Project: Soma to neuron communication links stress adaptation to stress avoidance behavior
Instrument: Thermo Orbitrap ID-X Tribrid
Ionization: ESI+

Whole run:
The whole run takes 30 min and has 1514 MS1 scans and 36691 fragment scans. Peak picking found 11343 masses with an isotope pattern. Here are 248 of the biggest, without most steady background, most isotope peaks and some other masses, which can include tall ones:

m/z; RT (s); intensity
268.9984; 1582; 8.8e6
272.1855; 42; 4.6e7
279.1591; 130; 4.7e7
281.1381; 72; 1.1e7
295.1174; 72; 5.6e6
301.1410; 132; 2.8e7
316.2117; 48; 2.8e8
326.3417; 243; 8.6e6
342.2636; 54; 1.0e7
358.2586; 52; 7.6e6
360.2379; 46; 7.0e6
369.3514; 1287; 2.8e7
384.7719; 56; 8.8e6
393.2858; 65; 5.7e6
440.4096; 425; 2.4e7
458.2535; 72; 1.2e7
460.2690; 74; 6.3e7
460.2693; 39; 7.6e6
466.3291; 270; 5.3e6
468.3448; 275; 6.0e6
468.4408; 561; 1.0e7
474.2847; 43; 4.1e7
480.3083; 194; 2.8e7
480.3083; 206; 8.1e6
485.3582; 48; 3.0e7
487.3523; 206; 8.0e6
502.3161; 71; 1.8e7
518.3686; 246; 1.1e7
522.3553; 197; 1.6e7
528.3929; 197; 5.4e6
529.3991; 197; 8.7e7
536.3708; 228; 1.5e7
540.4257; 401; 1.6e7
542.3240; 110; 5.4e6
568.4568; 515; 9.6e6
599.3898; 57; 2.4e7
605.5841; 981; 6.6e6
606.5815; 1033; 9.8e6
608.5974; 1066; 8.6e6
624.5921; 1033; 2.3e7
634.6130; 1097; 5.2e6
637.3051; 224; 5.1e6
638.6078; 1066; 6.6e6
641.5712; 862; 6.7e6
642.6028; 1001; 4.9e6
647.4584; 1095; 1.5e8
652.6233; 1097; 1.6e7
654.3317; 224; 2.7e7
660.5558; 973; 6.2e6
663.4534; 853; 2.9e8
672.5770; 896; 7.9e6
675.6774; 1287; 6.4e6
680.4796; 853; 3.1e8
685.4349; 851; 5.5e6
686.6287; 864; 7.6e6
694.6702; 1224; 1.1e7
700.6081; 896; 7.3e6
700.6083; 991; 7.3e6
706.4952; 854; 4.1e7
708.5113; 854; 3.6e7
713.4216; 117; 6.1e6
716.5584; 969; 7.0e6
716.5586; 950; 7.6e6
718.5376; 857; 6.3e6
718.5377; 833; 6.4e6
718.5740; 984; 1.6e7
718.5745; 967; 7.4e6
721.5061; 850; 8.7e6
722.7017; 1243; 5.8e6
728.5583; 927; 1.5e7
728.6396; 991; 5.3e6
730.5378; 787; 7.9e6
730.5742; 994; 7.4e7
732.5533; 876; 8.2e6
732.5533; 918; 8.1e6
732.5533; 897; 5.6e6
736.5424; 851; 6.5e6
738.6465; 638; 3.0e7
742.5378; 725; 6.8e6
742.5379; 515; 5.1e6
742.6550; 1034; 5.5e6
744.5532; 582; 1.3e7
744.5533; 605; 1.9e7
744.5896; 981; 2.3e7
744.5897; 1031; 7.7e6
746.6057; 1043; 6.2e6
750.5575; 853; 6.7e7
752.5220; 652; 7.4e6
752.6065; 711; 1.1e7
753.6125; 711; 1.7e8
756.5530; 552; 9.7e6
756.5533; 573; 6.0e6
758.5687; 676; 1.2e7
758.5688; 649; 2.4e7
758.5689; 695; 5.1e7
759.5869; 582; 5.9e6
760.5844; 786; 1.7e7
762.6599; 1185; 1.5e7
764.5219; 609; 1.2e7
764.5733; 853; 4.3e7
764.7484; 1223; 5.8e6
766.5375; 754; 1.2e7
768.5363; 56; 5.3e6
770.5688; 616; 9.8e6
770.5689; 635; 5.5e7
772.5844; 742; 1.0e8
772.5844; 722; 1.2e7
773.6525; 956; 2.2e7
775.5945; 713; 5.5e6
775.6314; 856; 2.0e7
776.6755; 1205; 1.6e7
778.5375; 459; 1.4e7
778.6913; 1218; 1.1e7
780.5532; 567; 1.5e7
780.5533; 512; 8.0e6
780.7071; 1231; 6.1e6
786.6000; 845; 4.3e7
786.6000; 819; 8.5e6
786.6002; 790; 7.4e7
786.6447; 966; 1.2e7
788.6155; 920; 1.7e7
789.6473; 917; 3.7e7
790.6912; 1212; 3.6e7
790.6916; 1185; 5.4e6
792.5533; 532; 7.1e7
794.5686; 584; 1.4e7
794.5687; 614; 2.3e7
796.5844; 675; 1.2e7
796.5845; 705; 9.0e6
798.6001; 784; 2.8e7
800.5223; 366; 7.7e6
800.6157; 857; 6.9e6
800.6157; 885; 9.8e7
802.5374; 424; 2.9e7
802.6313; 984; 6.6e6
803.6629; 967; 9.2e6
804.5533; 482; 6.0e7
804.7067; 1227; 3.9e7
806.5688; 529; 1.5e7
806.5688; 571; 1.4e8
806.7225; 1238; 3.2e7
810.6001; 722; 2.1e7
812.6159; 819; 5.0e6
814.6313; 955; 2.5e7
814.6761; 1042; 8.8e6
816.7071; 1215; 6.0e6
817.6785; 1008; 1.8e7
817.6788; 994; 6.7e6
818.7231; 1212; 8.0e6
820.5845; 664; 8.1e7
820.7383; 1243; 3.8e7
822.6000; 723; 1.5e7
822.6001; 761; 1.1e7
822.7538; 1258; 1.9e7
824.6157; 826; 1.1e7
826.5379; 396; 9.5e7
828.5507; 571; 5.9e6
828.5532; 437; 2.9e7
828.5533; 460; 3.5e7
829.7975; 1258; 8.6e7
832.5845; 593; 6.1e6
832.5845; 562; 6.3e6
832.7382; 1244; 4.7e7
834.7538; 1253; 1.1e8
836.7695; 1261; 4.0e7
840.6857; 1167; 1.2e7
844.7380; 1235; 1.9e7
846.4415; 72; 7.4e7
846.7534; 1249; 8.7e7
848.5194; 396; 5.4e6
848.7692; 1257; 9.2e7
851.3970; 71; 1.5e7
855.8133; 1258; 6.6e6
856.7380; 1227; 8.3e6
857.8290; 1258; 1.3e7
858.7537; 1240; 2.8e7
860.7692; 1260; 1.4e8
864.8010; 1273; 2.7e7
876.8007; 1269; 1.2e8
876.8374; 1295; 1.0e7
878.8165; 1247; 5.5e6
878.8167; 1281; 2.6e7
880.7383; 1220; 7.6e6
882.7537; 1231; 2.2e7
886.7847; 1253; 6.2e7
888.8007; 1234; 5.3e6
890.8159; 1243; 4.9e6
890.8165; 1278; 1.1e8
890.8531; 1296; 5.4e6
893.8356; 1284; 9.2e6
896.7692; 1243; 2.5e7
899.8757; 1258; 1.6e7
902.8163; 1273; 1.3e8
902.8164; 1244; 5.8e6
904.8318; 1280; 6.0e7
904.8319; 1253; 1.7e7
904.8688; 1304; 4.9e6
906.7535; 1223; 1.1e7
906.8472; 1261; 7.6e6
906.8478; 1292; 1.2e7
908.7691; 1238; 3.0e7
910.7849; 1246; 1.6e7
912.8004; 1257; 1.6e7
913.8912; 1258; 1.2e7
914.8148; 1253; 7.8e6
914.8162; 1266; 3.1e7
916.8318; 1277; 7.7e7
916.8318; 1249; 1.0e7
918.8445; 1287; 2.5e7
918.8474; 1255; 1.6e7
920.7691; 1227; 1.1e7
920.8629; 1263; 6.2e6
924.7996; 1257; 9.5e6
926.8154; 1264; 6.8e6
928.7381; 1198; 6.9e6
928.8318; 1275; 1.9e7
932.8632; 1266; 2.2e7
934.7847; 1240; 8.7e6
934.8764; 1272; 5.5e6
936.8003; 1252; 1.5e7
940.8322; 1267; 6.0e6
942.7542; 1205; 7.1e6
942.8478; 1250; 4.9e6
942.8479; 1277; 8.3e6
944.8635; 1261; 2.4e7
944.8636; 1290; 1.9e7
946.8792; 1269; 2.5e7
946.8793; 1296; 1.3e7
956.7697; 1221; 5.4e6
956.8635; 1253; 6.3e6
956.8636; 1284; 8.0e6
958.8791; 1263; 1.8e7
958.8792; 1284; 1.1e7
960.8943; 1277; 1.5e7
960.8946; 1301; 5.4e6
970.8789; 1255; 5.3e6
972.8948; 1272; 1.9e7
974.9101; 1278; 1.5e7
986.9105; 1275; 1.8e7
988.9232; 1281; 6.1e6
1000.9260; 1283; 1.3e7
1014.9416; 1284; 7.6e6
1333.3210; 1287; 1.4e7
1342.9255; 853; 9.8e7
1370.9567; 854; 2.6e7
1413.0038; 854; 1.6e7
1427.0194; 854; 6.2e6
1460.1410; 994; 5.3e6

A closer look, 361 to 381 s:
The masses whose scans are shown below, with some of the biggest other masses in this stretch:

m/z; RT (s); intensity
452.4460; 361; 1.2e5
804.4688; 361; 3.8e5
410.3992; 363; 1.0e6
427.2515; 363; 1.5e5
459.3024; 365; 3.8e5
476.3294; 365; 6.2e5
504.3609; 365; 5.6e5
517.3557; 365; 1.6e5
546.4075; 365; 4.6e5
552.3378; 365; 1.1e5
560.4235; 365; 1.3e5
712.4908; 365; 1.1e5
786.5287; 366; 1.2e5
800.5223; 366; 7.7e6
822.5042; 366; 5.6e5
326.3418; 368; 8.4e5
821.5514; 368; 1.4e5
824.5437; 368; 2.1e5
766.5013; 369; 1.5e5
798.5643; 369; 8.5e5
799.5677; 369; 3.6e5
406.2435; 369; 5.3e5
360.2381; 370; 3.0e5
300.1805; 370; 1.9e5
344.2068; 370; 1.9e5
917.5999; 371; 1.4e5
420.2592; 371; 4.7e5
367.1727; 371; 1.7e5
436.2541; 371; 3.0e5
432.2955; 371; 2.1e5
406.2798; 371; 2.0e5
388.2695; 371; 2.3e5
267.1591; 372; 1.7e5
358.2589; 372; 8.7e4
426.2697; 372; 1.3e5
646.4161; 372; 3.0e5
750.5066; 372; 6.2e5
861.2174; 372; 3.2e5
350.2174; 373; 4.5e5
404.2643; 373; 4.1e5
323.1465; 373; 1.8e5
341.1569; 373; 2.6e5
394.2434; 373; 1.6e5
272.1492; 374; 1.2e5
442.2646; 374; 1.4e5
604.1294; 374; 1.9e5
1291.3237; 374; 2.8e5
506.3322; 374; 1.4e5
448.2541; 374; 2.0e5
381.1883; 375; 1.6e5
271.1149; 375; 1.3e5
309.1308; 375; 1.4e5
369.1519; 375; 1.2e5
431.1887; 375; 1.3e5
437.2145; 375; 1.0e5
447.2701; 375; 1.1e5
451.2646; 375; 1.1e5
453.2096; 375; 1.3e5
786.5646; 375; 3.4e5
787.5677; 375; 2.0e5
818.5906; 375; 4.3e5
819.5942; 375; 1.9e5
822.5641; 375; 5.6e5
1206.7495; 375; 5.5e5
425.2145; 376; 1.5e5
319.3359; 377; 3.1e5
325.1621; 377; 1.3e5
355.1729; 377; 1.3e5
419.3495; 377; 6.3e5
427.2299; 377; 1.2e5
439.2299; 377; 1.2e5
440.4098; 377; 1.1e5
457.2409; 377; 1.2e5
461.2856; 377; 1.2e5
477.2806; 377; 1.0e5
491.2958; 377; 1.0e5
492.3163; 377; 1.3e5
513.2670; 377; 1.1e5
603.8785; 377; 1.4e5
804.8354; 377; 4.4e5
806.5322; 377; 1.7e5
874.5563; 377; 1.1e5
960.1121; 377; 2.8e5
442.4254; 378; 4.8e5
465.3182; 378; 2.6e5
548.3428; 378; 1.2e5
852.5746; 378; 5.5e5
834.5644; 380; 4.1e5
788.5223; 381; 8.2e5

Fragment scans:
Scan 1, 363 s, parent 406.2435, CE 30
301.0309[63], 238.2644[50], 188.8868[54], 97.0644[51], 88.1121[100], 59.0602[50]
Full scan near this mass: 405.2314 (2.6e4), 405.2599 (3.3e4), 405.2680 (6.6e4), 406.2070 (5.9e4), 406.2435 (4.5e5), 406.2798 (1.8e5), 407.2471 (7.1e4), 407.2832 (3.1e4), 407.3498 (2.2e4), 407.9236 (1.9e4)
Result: Best ion formula, uncertain: C19H36NO8+. A better scan would help confirm this. Estimated probability 0.82.
Peak formulas, by exact mass: 88.1121 = C5H14N+; 97.0644 = C6H9O+

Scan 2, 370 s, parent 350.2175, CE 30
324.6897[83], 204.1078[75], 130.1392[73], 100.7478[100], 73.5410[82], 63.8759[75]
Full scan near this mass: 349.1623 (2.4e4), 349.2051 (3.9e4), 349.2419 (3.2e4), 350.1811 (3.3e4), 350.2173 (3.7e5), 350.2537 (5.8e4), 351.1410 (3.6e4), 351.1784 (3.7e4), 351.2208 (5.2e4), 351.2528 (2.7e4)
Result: Best ion formula, uncertain: C16H32NO7+. Another ion of the same compound would help confirm this. Some main peaks are unassigned, so the spectrum may be mixed.

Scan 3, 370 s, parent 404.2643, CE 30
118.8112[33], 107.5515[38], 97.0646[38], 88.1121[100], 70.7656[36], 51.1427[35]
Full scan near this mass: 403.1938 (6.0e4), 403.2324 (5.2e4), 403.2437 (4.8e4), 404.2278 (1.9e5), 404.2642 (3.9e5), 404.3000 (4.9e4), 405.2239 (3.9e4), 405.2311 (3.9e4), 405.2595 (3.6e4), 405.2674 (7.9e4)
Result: Best ion formula, uncertain: C20H38NO7+. A better scan would help confirm this. Some main peaks are unassigned, so the spectrum may be mixed.

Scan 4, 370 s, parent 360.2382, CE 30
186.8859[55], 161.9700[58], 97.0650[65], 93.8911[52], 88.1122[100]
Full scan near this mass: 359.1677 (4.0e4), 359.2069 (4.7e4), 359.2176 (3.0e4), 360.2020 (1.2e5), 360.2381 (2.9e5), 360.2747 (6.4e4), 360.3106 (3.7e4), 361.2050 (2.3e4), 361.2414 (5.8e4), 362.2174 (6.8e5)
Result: Best ion formula, uncertain: C18H34NO6+. A better scan would help confirm this. Estimated probability 0.88.
Peak formulas, by exact mass: 88.1122 = C5H14N+; 97.0650 = C6H9O+

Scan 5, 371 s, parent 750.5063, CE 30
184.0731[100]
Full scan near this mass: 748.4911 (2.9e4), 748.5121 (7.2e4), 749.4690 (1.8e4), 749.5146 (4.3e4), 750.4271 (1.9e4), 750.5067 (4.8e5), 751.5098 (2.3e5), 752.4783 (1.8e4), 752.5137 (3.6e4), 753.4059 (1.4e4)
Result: Likely formula C42H72NO8P ([M+H]+, ion C42H73NO8P+). Estimated probability 0.94.
Peak formulas, by exact mass: 184.0731 = C5H15NO4P+

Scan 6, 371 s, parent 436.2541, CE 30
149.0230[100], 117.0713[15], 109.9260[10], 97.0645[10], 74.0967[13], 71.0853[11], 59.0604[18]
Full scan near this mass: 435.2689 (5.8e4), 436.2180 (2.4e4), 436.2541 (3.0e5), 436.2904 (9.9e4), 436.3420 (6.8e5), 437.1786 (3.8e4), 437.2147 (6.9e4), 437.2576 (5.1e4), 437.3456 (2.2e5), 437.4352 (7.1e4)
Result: Small ions: 97.0645 C6H9O+, 74.0967 C4H12N+, 71.0853 C5H11+, 59.0604 C2H7N2+. Formula: undetermined. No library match. The spectrum may be mixed.

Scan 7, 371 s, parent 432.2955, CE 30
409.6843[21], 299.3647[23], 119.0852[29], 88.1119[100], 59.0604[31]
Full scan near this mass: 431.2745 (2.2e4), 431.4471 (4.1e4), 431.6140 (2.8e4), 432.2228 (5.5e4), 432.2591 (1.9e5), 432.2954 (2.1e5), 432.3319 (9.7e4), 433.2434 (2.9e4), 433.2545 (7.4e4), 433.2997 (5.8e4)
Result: Best ion formula, uncertain: C22H42NO7+. A better scan would help confirm this. Estimated probability 0.71. The spectrum may be mixed.
Peak formulas, by exact mass: 88.1119 = C5H14N+; 119.0852 = C9H11+

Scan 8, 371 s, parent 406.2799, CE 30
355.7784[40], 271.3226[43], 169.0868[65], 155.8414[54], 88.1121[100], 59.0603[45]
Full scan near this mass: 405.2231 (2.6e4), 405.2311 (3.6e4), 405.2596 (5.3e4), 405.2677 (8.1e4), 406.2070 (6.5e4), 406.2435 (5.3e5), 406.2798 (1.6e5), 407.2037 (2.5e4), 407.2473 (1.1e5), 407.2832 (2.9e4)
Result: Best ion formula, uncertain: C20H40NO7+. A better scan would help confirm this. Some main peaks are unassigned, so the spectrum may be mixed. The spectrum may be mixed.

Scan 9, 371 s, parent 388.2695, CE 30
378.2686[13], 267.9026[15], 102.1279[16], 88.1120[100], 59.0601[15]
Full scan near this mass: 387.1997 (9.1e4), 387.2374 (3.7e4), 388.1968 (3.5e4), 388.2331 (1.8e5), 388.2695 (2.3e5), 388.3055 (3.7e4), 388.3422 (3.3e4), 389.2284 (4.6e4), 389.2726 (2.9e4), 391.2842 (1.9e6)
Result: Best ion formula, uncertain: C20H38NO6+. A better scan would help confirm this. Estimated probability 0.90. The spectrum may be mixed.
Peak formulas, by exact mass: 88.1120 = C5H14N+; 102.1279 = C6H16N+

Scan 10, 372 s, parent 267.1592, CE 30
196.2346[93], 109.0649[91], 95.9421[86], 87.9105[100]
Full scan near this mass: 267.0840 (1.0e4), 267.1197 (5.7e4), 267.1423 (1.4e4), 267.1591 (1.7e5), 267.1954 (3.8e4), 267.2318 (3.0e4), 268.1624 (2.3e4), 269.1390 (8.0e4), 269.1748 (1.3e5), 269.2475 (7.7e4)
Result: Best ion formula, uncertain: C15H23O4+. A better scan would help confirm this. Some main peaks are unassigned, so the spectrum may be mixed.

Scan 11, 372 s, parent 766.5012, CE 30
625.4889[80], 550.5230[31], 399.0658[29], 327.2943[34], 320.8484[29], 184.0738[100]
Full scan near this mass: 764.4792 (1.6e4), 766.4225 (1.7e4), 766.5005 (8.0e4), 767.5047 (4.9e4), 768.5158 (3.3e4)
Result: Best ion formula, uncertain: C42H73NO9P+.

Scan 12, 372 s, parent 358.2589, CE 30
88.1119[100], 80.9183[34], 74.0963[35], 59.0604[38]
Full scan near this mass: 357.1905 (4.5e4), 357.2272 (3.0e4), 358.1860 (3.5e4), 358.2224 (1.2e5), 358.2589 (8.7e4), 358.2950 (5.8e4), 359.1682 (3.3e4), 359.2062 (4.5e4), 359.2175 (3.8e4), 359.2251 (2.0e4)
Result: Best ion formula, uncertain: C19H36NO5+. Another ion of the same compound would help confirm this. Estimated probability 0.76. The spectrum may be mixed.
Peak formulas, by exact mass: 74.0963 = C4H12N+; 88.1119 = C5H14N+

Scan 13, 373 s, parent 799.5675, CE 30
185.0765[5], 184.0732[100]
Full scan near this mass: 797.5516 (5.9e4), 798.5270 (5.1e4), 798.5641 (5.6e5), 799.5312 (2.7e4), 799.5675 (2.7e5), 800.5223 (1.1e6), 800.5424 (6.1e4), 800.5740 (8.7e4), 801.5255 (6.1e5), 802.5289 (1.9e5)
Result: Likely the lipid PC 36:4;O (C44H80NO9P, [M+H]+). What was isolated is the M+1 isotope of that ion. Estimated probability 0.88.

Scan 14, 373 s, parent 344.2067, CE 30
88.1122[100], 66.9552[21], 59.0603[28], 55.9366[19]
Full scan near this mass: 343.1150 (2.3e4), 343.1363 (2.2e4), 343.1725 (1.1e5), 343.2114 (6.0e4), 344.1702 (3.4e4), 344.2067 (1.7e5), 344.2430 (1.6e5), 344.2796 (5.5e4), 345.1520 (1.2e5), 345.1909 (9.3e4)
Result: Best ion formula, uncertain: C17H30NO6+. Another ion of the same compound would help confirm this. Estimated probability 0.84. The spectrum may be mixed.
Peak formulas, by exact mass: 88.1122 = C5H14N+

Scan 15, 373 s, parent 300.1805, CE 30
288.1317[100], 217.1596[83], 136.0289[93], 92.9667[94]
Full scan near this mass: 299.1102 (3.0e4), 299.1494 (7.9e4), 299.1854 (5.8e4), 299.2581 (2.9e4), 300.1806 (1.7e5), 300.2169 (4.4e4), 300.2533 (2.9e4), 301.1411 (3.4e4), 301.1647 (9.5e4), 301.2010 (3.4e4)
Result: Best ion formula, uncertain: C15H26NO5+. A better scan would help confirm this. Some main peaks are unassigned, so the spectrum may be mixed.

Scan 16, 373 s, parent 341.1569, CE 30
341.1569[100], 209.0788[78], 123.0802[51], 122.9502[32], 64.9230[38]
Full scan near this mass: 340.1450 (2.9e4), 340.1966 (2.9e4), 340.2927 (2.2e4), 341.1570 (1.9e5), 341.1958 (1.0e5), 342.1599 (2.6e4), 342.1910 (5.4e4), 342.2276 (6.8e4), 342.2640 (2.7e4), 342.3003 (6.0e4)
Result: Best ion formula, uncertain: C15H26NaO7+. Estimated probability 0.54.
Peak formulas, by exact mass: 123.0802 = C8H11O+; 209.0788 = C9H14NaO4+; 341.1569 = C15H26NaO7+ (precursor)

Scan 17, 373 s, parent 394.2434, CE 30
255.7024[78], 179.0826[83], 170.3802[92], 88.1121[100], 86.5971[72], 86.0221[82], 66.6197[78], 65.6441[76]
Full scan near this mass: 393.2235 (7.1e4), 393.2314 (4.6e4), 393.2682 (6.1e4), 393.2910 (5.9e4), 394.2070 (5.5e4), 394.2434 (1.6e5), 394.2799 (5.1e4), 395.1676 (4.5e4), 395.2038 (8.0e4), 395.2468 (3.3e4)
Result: Best ion formula, uncertain: C18H36NO8+. Another ion of the same compound would help confirm this. Some main peaks are unassigned, so the spectrum may be mixed. The spectrum may be mixed.

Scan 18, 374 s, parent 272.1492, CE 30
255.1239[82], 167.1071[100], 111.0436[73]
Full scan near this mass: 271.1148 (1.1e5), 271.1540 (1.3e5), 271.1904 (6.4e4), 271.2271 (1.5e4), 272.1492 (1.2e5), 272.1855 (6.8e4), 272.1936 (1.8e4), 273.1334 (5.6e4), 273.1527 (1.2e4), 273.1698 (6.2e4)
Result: Best ion formula, uncertain: C13H22NO5+. Estimated probability 0.71.
Peak formulas, by exact mass: 111.0436 = C6H7O2+; 167.1071 = C10H15O2+

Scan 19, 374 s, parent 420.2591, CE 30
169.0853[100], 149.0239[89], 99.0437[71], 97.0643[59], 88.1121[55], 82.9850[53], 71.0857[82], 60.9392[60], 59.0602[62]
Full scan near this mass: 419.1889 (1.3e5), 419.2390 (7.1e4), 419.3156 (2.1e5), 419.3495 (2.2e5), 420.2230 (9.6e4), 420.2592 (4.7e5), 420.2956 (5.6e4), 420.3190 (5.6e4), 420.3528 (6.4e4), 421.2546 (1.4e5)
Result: Best ion formula, uncertain: C20H38NO8+. A better scan would help confirm this. Estimated probability 0.87.
Peak formulas, by exact mass: 71.0857 = C5H11+; 97.0643 = C6H9O+; 99.0437 = C5H7O2+; 149.0239 = C8H5O3+; 169.0853 = C9H13O3+

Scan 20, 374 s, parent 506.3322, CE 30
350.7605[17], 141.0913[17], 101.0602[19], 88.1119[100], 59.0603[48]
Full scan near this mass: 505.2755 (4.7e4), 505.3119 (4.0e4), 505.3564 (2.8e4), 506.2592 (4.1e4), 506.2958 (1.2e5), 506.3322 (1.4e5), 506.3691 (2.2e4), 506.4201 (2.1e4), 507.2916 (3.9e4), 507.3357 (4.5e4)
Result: Small ions: 88.1119 C5H14N+, 59.0603 C2H7N2+. Formula: undetermined. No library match. The spectrum may be mixed.

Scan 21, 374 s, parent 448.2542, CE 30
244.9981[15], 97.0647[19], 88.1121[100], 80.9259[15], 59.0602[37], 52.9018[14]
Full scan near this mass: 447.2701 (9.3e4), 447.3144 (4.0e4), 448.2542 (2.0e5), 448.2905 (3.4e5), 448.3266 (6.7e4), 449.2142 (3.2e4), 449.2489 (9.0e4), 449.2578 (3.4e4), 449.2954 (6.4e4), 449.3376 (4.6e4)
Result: Small ions: 97.0647 C6H9O+, 88.1121 C5H14N+, 59.0602 C2H7N2+. Formula: undetermined. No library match. The spectrum may be mixed.

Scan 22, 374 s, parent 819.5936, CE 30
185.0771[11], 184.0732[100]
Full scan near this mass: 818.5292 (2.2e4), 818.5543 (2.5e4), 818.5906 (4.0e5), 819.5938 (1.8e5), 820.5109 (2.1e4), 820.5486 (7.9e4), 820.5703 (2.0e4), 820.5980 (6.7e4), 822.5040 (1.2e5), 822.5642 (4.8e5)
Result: Likely the lipid PC 36:2;O2 (C44H84NO10P, [M+H]+). What was isolated is the M+1 isotope of that ion. Estimated probability 0.76.

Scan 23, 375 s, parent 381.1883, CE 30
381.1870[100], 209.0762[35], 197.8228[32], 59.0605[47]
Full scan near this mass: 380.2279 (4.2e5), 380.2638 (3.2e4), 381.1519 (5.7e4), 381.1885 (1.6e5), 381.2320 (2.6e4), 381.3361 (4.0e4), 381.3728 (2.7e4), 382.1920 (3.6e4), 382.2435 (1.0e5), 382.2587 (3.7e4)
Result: Best ion formula, uncertain: C18H30NaO7+. Another ion of the same compound would help confirm this. Some main peaks are unassigned, so the spectrum may be mixed. The spectrum may be mixed.

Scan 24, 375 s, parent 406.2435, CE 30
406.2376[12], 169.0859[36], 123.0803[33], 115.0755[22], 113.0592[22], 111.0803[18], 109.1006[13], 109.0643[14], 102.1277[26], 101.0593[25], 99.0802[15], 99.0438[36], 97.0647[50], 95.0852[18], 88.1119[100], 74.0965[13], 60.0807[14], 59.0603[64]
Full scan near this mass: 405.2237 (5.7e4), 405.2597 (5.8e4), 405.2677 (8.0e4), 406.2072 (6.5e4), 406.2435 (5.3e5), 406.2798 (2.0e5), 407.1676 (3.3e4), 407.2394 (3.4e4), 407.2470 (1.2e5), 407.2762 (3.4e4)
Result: Composition C19H36NO8+; not identified further. Estimated probability 0.91.
Peak formulas, by exact mass: 95.0852 = C7H11+; 97.0647 = C6H9O+; 99.0438 = C5H7O2+; 99.0802 = C6H11O+; 101.0593 = C5H9O2+; 109.0643 = C7H9O+; 109.1006 = C8H13+; 111.0803 = C7H11O+; 113.0592 = C6H9O2+; 115.0755 = C6H11O2+; 123.0803 = C8H11O+; 169.0859 = C9H13O3+

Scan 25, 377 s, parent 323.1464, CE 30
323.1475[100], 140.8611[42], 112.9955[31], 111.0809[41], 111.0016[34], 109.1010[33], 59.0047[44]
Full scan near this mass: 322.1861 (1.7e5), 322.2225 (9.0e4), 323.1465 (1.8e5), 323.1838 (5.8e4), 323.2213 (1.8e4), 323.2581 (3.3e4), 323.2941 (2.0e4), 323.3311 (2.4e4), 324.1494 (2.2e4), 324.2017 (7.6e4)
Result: Composition C15H24NaO6+; not identified further. Another ion of the same compound would help confirm this. The spectrum may be mixed.

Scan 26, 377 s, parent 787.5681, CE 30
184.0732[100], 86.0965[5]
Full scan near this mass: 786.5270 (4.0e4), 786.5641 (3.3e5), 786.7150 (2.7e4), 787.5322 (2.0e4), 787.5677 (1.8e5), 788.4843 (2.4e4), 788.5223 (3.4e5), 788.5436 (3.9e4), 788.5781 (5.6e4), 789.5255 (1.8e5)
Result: Best ion formula, uncertain: C43H81NO9P+.

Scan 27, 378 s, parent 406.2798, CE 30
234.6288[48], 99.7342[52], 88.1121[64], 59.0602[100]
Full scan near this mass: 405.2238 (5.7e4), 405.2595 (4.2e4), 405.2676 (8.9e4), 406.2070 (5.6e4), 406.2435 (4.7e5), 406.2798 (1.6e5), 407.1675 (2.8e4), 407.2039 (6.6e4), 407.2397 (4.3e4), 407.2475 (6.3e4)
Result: Best ion formula, uncertain: C20H40NO7+. A better scan would help confirm this. Some main peaks are unassigned, so the spectrum may be mixed. The spectrum may be mixed.

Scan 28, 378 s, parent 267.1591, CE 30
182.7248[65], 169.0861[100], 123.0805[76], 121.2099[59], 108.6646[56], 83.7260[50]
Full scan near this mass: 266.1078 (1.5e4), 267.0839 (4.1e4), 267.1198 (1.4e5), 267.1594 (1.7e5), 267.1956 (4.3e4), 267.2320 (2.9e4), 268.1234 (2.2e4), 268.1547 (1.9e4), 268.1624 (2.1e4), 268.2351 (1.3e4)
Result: Composition C15H23O4+; not identified further. The spectrum may be mixed.

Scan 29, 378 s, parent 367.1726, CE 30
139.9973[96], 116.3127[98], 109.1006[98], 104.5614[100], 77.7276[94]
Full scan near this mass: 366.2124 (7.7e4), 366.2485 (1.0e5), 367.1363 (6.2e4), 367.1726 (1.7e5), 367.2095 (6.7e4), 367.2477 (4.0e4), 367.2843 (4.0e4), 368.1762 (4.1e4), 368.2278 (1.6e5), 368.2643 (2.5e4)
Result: Best ion formula, uncertain: C17H28NaO7+. Another ion of the same compound would help confirm this. Some main peaks are unassigned, so the spectrum may be mixed. The spectrum may be mixed.

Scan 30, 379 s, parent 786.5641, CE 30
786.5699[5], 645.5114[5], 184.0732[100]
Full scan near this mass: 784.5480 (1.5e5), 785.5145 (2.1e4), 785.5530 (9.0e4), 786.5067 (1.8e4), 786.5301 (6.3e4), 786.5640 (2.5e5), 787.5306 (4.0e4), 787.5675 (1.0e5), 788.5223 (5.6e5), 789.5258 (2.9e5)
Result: Best ion formula, uncertain: C43H81NO9P+.
Peak formulas, by exact mass: 184.0732 = C5H15NO4P+; 786.5699 = C43H81NO9P+ (precursor)

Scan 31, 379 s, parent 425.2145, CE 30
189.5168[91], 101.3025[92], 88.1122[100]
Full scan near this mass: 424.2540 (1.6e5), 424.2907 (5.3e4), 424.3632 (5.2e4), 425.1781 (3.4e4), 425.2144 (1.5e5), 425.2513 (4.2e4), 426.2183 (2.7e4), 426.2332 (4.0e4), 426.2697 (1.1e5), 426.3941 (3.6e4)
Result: Best ion formula, uncertain: C20H34NaO8+. Another ion of the same compound would help confirm this. Some main peaks are unassigned, so the spectrum may be mixed.

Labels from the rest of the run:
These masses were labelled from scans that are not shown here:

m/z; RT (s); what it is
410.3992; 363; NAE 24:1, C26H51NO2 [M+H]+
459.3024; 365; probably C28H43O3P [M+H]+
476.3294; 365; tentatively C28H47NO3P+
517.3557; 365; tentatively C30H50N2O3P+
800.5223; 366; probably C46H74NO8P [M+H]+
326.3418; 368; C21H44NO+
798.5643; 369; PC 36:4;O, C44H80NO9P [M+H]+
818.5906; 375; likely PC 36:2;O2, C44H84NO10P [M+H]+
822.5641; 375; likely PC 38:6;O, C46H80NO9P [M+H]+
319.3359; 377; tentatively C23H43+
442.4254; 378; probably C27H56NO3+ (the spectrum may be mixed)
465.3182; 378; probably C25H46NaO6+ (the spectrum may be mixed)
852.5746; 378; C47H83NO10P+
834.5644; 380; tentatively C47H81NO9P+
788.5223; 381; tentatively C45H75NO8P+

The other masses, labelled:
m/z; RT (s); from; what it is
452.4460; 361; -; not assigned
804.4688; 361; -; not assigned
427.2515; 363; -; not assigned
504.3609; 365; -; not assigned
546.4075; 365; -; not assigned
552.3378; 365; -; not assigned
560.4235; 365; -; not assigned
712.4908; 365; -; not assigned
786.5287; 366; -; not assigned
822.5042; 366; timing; probably [M+Na]+ of the molecule that gives 800.5223 (C46H74NO8P)
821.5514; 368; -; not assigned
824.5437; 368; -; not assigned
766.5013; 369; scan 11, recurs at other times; tentatively C42H73NO9P+ (perhaps background, or a peak's tail)
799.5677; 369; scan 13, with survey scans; probably an isotope peak of 798.5643
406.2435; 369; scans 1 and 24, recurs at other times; tentatively C19H36NO8+ (perhaps background, or a peak's tail)
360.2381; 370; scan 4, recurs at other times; tentatively C18H34NO6+ (perhaps background, or a peak's tail)
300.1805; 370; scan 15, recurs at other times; tentatively C15H26NO5+ (the spectrum may be mixed) (perhaps background, or a peak's tail)
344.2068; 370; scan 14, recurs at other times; tentatively C17H30NO6+ (the spectrum may be mixed) (perhaps background, or a peak's tail)
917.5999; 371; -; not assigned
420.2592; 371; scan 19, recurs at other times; tentatively C20H38NO8+ (perhaps background, or a peak's tail)
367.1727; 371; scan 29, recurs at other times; tentatively C17H28NaO7+ (the spectrum may be mixed) (perhaps background, or a peak's tail)
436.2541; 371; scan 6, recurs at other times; not assigned (perhaps background, or a peak's tail)
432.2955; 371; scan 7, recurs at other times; tentatively C22H42NO7+ (the spectrum may be mixed) (perhaps background, or a peak's tail)
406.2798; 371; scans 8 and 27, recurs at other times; tentatively C20H40NO7+ (the spectrum may be mixed) (perhaps background, or a peak's tail)
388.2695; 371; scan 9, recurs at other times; tentatively C20H38NO6+ (the spectrum may be mixed) (perhaps background, or a peak's tail)
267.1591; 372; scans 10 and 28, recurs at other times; tentatively C15H23O4+ (the spectrum may be mixed) (perhaps background, or a peak's tail)
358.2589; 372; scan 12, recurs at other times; tentatively C19H36NO5+ (the spectrum may be mixed) (perhaps background, or a peak's tail)
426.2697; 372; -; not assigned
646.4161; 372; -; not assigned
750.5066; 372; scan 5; probably C42H72NO8P [M+H]+
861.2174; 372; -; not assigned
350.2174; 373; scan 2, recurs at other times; tentatively C16H32NO7+ (the spectrum may be mixed) (perhaps background, or a peak's tail)
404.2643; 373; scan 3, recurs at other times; tentatively C20H38NO7+ (the spectrum may be mixed) (perhaps background, or a peak's tail)
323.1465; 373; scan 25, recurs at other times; probably C15H24NaO6+ (the spectrum may be mixed) (perhaps background, or a peak's tail)
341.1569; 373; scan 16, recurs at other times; tentatively C15H26NaO7+ (perhaps background, or a peak's tail)
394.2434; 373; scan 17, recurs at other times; tentatively C18H36NO8+ (the spectrum may be mixed) (perhaps background, or a peak's tail)
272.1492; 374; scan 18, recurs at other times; tentatively C13H22NO5+ (perhaps background, or a peak's tail)
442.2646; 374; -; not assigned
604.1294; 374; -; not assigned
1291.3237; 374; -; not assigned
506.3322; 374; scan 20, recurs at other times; not assigned (perhaps background, or a peak's tail)
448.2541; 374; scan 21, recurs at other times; not assigned (perhaps background, or a peak's tail)
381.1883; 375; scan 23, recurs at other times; tentatively C18H30NaO7+ (the spectrum may be mixed) (perhaps background, or a peak's tail)
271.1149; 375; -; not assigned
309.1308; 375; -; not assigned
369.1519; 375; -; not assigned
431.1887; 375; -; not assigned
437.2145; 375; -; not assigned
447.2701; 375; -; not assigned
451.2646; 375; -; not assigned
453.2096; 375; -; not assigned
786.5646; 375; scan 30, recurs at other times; tentatively C43H81NO9P+ (perhaps background, or a peak's tail)
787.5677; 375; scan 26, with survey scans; probably an isotope peak of 786.5646
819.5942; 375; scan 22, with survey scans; probably an isotope peak of 818.5906
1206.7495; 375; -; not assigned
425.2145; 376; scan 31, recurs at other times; tentatively C20H34NaO8+ (the spectrum may be mixed) (perhaps background, or a peak's tail)
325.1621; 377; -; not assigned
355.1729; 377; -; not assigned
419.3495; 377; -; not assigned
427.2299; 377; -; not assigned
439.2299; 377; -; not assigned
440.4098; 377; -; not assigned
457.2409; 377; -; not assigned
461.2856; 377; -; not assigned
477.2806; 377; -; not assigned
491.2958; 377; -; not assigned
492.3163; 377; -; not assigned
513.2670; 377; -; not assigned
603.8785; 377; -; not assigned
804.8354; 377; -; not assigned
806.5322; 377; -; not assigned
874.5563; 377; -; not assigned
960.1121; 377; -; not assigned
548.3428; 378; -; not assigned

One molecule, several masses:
- At 366 s, 2 masses probably come from one molecule, C46H74NO8P: 800.5223 [M+H]+ and 822.5042 [M+Na]+.